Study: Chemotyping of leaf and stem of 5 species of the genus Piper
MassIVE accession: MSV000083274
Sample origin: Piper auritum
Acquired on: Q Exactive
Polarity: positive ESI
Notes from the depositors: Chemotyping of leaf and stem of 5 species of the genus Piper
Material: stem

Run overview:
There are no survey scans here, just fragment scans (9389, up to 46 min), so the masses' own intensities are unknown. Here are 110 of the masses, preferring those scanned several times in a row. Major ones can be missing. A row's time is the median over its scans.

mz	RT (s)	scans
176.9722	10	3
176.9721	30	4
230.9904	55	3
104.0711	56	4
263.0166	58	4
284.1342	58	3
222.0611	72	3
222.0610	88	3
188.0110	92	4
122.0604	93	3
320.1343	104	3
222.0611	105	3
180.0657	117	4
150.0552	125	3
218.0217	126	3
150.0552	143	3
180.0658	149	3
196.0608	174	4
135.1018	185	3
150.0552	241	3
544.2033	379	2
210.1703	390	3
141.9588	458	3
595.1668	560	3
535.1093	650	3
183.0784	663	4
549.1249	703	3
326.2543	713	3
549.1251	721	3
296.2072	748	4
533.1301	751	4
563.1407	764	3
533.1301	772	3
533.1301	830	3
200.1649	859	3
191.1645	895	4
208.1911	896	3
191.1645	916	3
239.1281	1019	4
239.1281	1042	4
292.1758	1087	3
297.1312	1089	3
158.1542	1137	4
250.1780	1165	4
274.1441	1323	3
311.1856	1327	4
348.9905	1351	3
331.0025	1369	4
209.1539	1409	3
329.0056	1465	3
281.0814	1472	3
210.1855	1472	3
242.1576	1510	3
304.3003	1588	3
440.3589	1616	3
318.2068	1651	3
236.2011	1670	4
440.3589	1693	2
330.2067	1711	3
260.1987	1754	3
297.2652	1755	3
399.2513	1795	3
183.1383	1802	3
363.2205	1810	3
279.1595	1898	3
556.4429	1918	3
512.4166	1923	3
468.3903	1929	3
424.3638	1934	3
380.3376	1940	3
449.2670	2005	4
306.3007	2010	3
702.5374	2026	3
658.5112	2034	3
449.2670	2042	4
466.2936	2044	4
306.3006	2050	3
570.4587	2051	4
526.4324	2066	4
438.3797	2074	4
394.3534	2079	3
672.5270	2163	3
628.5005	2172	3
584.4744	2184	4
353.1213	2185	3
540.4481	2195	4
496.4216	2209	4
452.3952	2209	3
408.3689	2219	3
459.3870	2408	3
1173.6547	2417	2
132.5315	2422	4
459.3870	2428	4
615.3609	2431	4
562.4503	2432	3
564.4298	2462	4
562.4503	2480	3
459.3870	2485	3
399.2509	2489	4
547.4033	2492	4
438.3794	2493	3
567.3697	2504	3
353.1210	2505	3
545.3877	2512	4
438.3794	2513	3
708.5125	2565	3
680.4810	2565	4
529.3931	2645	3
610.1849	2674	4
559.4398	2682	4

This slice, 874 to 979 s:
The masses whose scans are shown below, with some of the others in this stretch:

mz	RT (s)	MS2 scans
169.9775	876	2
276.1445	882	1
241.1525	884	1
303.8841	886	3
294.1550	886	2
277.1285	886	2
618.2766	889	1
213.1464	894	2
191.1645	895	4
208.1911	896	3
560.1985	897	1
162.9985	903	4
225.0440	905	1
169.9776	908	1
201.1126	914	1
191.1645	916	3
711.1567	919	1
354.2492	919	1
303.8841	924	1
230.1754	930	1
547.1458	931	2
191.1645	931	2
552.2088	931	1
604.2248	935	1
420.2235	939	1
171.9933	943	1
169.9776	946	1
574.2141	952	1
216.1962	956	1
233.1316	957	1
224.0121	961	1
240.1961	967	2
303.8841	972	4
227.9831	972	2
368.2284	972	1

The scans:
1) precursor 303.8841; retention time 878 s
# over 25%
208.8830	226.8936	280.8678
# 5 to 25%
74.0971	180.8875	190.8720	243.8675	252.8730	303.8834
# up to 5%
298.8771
Likely inorganic or metal-containing ion. Estimated probability 0.80.

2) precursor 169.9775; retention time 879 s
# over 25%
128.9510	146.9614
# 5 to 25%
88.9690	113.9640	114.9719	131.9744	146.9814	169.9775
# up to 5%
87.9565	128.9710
Likely inorganic or metal-containing ion. Estimated probability 0.80.

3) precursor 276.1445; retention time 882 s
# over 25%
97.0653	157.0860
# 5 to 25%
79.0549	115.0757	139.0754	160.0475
Likely formula C12H18O6 ([M+NH4]+, ion C12H22NO6+). Estimated probability 0.96. Class: Carboxylic acids and derivatives.
Peaks: 157.0860 = C8H13O3+; 139.0754 = C8H11O2+; 115.0757 = C6H11O2+; 97.0653 = C6H9O+; 79.0549 = C6H7+

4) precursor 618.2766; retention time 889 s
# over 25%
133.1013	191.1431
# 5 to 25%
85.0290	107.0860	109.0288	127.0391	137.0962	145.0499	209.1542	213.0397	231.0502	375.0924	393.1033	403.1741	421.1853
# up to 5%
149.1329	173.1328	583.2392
Likely formula C28H40O14 ([M+NH4]+, ion C28H44NO14+). Estimated probability 0.99.
Peaks: 583.2392 = C28H39O13+ loss of H2O + NH3; 421.1853 = C22H29O8+; 393.1033 = C15H21O12+; 375.0924 = C15H19O11+; 231.0502 = C9H11O7+; 213.0397 = C9H9O6+; 209.1542 = C13H21O2+; 191.1431 = C13H19O+; 173.1328 = C13H17+; 149.1329 = C11H17+; 145.0499 = C6H9O4+; 137.0962 = C9H13O+; 133.1013 = C10H13+; 127.0391 = C6H7O3+; 109.0288 = C6H5O2+; 107.0860 = C8H11+; 85.0290 = C4H5O2+
Chance of each structure for C28H40O14 [M+NH4]+: 13% CC1=CC(=O)CC(C)(C)C1C=CC(C)OC1OC(COC(=O)CC(=O)O)C(O)C(OC(=O)CC(C)(O)CC(=O)O)C1O (in silico); 87% something else

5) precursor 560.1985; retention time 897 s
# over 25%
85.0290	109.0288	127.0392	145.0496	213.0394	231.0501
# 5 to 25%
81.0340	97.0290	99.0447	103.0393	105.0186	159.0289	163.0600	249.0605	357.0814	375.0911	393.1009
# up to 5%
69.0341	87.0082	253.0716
Likely formula C24H30O14 ([M+NH4]+, ion C24H34NO14+). Estimated probability 0.86.
Peaks: 357.0814 = C15H17O10+; 253.0716 = C12H13O6+; 249.0605 = C9H13O8+; 231.0501 = C9H11O7+; 213.0394 = C9H9O6+; 163.0600 = C6H11O5+; 159.0289 = C6H7O5+; 145.0496 = C6H9O4+; 127.0392 = C6H7O3+; 109.0288 = C6H5O2+; 105.0186 = C3H5O4+; 103.0393 = C4H7O3+; 99.0447 = C5H7O2+; 97.0290 = C5H5O2+; 87.0082 = C3H3O3+; 85.0290 = C4H5O2+; 81.0340 = C5H5O+; 69.0341 = C4H5O+

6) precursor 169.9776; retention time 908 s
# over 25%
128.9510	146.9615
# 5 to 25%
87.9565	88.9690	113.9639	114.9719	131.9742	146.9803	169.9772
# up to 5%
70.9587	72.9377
Likely inorganic or metal-containing ion. Estimated probability 0.80.

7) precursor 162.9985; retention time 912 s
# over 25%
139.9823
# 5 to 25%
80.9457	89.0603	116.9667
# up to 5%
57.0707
Likely inorganic or metal-containing ion. Estimated probability 0.80.

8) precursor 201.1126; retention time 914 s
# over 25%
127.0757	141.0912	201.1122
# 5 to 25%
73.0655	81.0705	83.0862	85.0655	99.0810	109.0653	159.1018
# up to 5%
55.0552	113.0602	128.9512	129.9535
Composition C10H17O4+; not identified further. Estimated probability 0.99.
Peaks: 201.1122 = C10H17O4+ precursor; 159.1018 = C8H15O3+ loss of C2H2O; 141.0912 = C8H13O2+ loss of C2H4O2; 127.0757 = C7H11O2+ loss of C3H6O2; 113.0602 = C6H9O2+ loss of C4H8O2; 109.0653 = C7H9O+ loss of C3H8O3; 99.0810 = C6H11O+; 85.0655 = C5H9O+; 83.0862 = C6H11+; 81.0705 = C6H9+; 73.0655 = C4H9O+; 55.0552 = C4H7+

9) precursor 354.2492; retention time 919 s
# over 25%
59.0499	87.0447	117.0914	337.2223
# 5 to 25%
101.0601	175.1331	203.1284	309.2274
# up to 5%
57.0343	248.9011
Likely formula C16H32O7 ([M+NH4]+, ion C16H36NO7+). Estimated probability 0.99.
Peaks: 337.2223 = C16H33O7+ loss of NH3; 309.2274 = C15H33O6+ loss of CH3NO; 175.1331 = C9H19O3+; 117.0914 = C6H13O2+; 101.0601 = C5H9O2+; 87.0447 = C4H7O2+; 59.0499 = C3H7O+; 57.0343 = C3H5O+
Chance of each structure for C16H32O7 [M+NH4]+: 11% CC(O)COC(C)COC(C)COC(C)COC(C)COC=O (in silico); 5% CC(COC(C)COC(C)COC(C)COC(C)CO)OC=O (in silico); 84% something else

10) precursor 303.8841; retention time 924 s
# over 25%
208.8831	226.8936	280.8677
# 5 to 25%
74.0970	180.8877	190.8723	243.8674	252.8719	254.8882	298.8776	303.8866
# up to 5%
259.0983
Likely inorganic or metal-containing ion. Estimated probability 0.80.

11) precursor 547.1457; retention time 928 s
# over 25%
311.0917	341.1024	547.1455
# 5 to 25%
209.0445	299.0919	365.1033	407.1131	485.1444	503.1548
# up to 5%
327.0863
Likely formula C26H26O13 ([M+H]+, ion C26H27O13+). Estimated probability 0.99. Class: Flavonoids.
Peaks: 547.1455 = C26H27O13+ precursor; 503.1548 = C25H27O11+ loss of CO2; 485.1444 = C25H25O10+ loss of CH2O3; 407.1131 = C23H19O7+; 365.1033 = C21H17O6+; 341.1024 = C19H17O6+; 327.0863 = C18H15O6+; 311.0917 = C18H15O5+; 299.0919 = C17H15O5+; 209.0445 = C10H9O5+

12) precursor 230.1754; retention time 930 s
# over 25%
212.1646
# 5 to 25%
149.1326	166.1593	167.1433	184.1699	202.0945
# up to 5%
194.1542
Likely formula C12H23NO3 ([M+H]+, ion C12H24NO3+). Estimated probability 0.97. Class: Fatty Acyls.
Peaks: 212.1646 = C12H22NO2+ loss of H2O; 194.1542 = C12H20NO+ loss of 2 H2O; 184.1699 = C11H22NO+ loss of CH2O2; 167.1433 = C11H19O+ loss of CH5NO2; 166.1593 = C11H20N+ loss of CH2O2 + H2O; 149.1326 = C11H17+
Chance of each structure for C12H23NO3 [M+H]+: 21% 12-amino-12-oxododecanoic acid, NC(=O)CCCCCCCCCCC(=O)O (in silico); 79% something else

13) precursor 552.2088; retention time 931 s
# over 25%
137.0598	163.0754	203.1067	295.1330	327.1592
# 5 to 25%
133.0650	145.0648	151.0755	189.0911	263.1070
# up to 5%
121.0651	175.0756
Best ion formula, uncertain: C26H34NO12+. Estimated probability 0.76.
Peaks: 327.1592 = C20H23O4+; 295.1330 = C19H19O3+; 263.1070 = C18H15O2+; 203.1067 = C13H15O2+; 189.0911 = C12H13O2+; 175.0756 = C11H11O2+; 163.0754 = C10H11O2+; 151.0755 = C9H11O2+; 145.0648 = C10H9O+; 137.0598 = C8H9O2+; 133.0650 = C9H9O+; 121.0651 = C8H9O+

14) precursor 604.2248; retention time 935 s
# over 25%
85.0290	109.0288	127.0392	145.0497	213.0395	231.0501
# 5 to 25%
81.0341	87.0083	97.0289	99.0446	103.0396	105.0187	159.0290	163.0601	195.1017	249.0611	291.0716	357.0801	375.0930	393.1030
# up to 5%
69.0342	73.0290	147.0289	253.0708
Likely formula C26H34O15 ([M+NH4]+, ion C26H38NO15+). Estimated probability 0.97.
Peaks: 393.1030 = C15H21O12+; 375.0930 = C15H19O11+; 291.0716 = C11H15O9+; 253.0708 = C12H13O6+; 249.0611 = C9H13O8+; 231.0501 = C9H11O7+; 213.0395 = C9H9O6+; 195.1017 = C11H15O3+; 163.0601 = C6H11O5+; 159.0290 = C6H7O5+; 147.0289 = C5H7O5+; 145.0497 = C6H9O4+; 127.0392 = C6H7O3+; 109.0288 = C6H5O2+; 105.0187 = C3H5O4+; 103.0396 = C4H7O3+; 99.0446 = C5H7O2+; 97.0289 = C5H5O2+; 87.0083 = C3H3O3+; 85.0290 = C4H5O2+; 81.0341 = C5H5O+; 73.0290 = C3H5O2+; 69.0342 = C4H5O+

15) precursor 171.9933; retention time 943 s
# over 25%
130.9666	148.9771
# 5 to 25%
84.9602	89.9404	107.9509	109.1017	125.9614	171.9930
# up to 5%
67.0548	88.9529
Likely inorganic or metal-containing ion. Estimated probability 0.80.

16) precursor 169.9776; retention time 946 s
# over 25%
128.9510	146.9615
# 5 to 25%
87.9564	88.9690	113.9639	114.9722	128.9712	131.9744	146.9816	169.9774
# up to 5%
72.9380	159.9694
Likely inorganic or metal-containing ion. Estimated probability 0.80.

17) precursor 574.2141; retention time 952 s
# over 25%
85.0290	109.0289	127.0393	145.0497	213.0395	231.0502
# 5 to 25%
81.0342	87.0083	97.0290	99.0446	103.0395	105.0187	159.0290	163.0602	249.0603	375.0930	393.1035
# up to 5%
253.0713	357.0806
Likely formula C25H32O14 ([M+NH4]+, ion C25H36NO14+). Estimated probability 0.98.
Peaks: 393.1035 = C15H21O12+; 375.0930 = C15H19O11+; 253.0713 = C12H13O6+; 249.0603 = C9H13O8+; 231.0502 = C9H11O7+; 213.0395 = C9H9O6+; 163.0602 = C6H11O5+; 159.0290 = C6H7O5+; 145.0497 = C6H9O4+; 127.0393 = C6H7O3+; 109.0289 = C6H5O2+; 105.0187 = C3H5O4+; 103.0395 = C4H7O3+; 99.0446 = C5H7O2+; 97.0290 = C5H5O2+; 87.0083 = C3H3O3+; 85.0290 = C4H5O2+; 81.0342 = C5H5O+

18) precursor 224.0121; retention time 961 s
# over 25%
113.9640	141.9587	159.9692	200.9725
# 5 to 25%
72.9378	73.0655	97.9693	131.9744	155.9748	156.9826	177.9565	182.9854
Likely inorganic or metal-containing ion. Estimated probability 0.80.

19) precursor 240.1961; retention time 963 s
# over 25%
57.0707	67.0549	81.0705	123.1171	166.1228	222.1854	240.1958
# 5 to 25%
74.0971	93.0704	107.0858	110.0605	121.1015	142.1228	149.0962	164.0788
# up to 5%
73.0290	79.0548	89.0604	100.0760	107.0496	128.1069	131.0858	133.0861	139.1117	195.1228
Tentatively the lipid FA 10:2;O amide of isobutylamine (C14H25NO2, [M+H]+). Estimated probability 0.53.
Peaks: 240.1958 = C14H26NO2+ precursor; 222.1854 = C14H24NO+ loss of H2O; 166.1228 = C10H16NO+ loss of C4H10O; 142.1228 = C8H16NO+ loss of C6H10O; 139.1117 = C9H15O+; 131.0858 = C10H11+; 128.1069 = C7H14NO+; 123.1171 = C9H15+; 121.1015 = C9H13+; 110.0605 = C6H8NO+; 107.0858 = C8H11+; 107.0496 = C7H7O+; 100.0760 = C5H10NO+; 93.0704 = C7H9+; 81.0705 = C6H9+; 79.0548 = C6H7+; 74.0971 = C4H12N+; 73.0290 = C3H5O2+; 67.0549 = C5H7+; 57.0707 = C4H9+

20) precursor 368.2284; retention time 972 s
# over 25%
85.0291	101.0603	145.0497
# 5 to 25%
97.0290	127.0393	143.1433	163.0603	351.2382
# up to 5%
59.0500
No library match. No formula scored well. Small ions: 163.0603 C6H11O5+, 145.0497 C6H9O4+, 143.1433 C9H19O+, 127.0393 C6H7O3+, 101.0603 C5H9O2+, 97.0290 C5H5O2+.

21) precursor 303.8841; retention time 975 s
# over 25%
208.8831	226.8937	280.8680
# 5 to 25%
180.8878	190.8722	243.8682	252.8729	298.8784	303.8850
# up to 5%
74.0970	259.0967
Likely inorganic or metal-containing ion. Estimated probability 0.80.

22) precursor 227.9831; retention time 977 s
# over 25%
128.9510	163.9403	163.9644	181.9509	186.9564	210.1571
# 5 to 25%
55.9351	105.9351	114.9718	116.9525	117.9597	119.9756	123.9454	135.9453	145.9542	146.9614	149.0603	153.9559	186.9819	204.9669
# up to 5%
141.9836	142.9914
Likely inorganic or metal-containing ion. Estimated probability 0.80.

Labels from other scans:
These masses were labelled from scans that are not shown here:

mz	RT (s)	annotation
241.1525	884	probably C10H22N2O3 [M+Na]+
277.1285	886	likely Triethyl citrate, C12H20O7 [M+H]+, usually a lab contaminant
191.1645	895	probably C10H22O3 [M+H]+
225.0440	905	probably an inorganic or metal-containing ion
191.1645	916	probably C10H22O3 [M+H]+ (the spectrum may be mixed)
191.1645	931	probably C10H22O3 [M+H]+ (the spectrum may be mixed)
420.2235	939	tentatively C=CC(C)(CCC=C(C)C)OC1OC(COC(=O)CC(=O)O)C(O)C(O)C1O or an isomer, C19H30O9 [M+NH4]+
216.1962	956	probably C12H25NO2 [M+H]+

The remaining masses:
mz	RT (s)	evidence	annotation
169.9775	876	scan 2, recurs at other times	probably an inorganic or metal-containing ion (perhaps background, or a peak's tail)
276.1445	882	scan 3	probably C12H18O6 [M+NH4]+
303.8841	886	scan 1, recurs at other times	probably an inorganic or metal-containing ion (perhaps background, or a peak's tail)
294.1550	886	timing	probably [M+NH4]+ of the molecule that gives 277.1285 (likely Triethyl citrate), usually a lab contaminant
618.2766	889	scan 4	probably C28H40O14 [M+NH4]+
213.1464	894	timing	probably [M+Na]+ of the molecule that gives 191.1645 (C10H22O3)
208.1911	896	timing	probably [M+NH4]+ of the molecule that gives 191.1645 (C10H22O3)
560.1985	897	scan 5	probably C24H30O14 [M+NH4]+
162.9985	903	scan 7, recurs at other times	probably an inorganic or metal-containing ion (perhaps background, or a peak's tail)
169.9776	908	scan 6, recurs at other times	probably an inorganic or metal-containing ion (perhaps background, or a peak's tail)
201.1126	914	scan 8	C10H17O4+
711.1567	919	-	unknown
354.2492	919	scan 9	probably C16H32O7 [M+NH4]+
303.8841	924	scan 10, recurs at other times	probably an inorganic or metal-containing ion (perhaps background, or a peak's tail)
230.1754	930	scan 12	probably C12H23NO3 [M+H]+
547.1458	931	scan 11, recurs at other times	probably C26H26O13 [M+H]+ (perhaps background, or a peak's tail)
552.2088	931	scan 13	tentatively C26H34NO12+
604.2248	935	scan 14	probably C26H34O15 [M+NH4]+
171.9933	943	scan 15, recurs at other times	probably an inorganic or metal-containing ion (perhaps background, or a peak's tail)
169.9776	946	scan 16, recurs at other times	probably an inorganic or metal-containing ion (perhaps background, or a peak's tail)
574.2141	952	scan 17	probably C25H32O14 [M+NH4]+
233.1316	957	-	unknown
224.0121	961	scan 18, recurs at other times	probably an inorganic or metal-containing ion (perhaps background, or a peak's tail)
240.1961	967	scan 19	tentatively FA 10:2;O amide of isobutylamine, C14H25NO2 [M+H]+
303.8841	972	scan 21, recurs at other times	probably an inorganic or metal-containing ion (perhaps background, or a peak's tail)
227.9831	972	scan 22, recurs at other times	probably an inorganic or metal-containing ion (perhaps background, or a peak's tail)
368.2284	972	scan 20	unknown

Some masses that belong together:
- At 886 s, 2 masses probably come from one molecule, likely Triethyl citrate (C12H20O7), usually a lab contaminant: 277.1285 [M+H]+ and 294.1550 [M+NH4]+.
- At 895 s, 3 masses probably come from one molecule, C10H22O3: 191.1645 [M+H]+, 213.1464 [M+Na]+ and 208.1911 [M+NH4]+.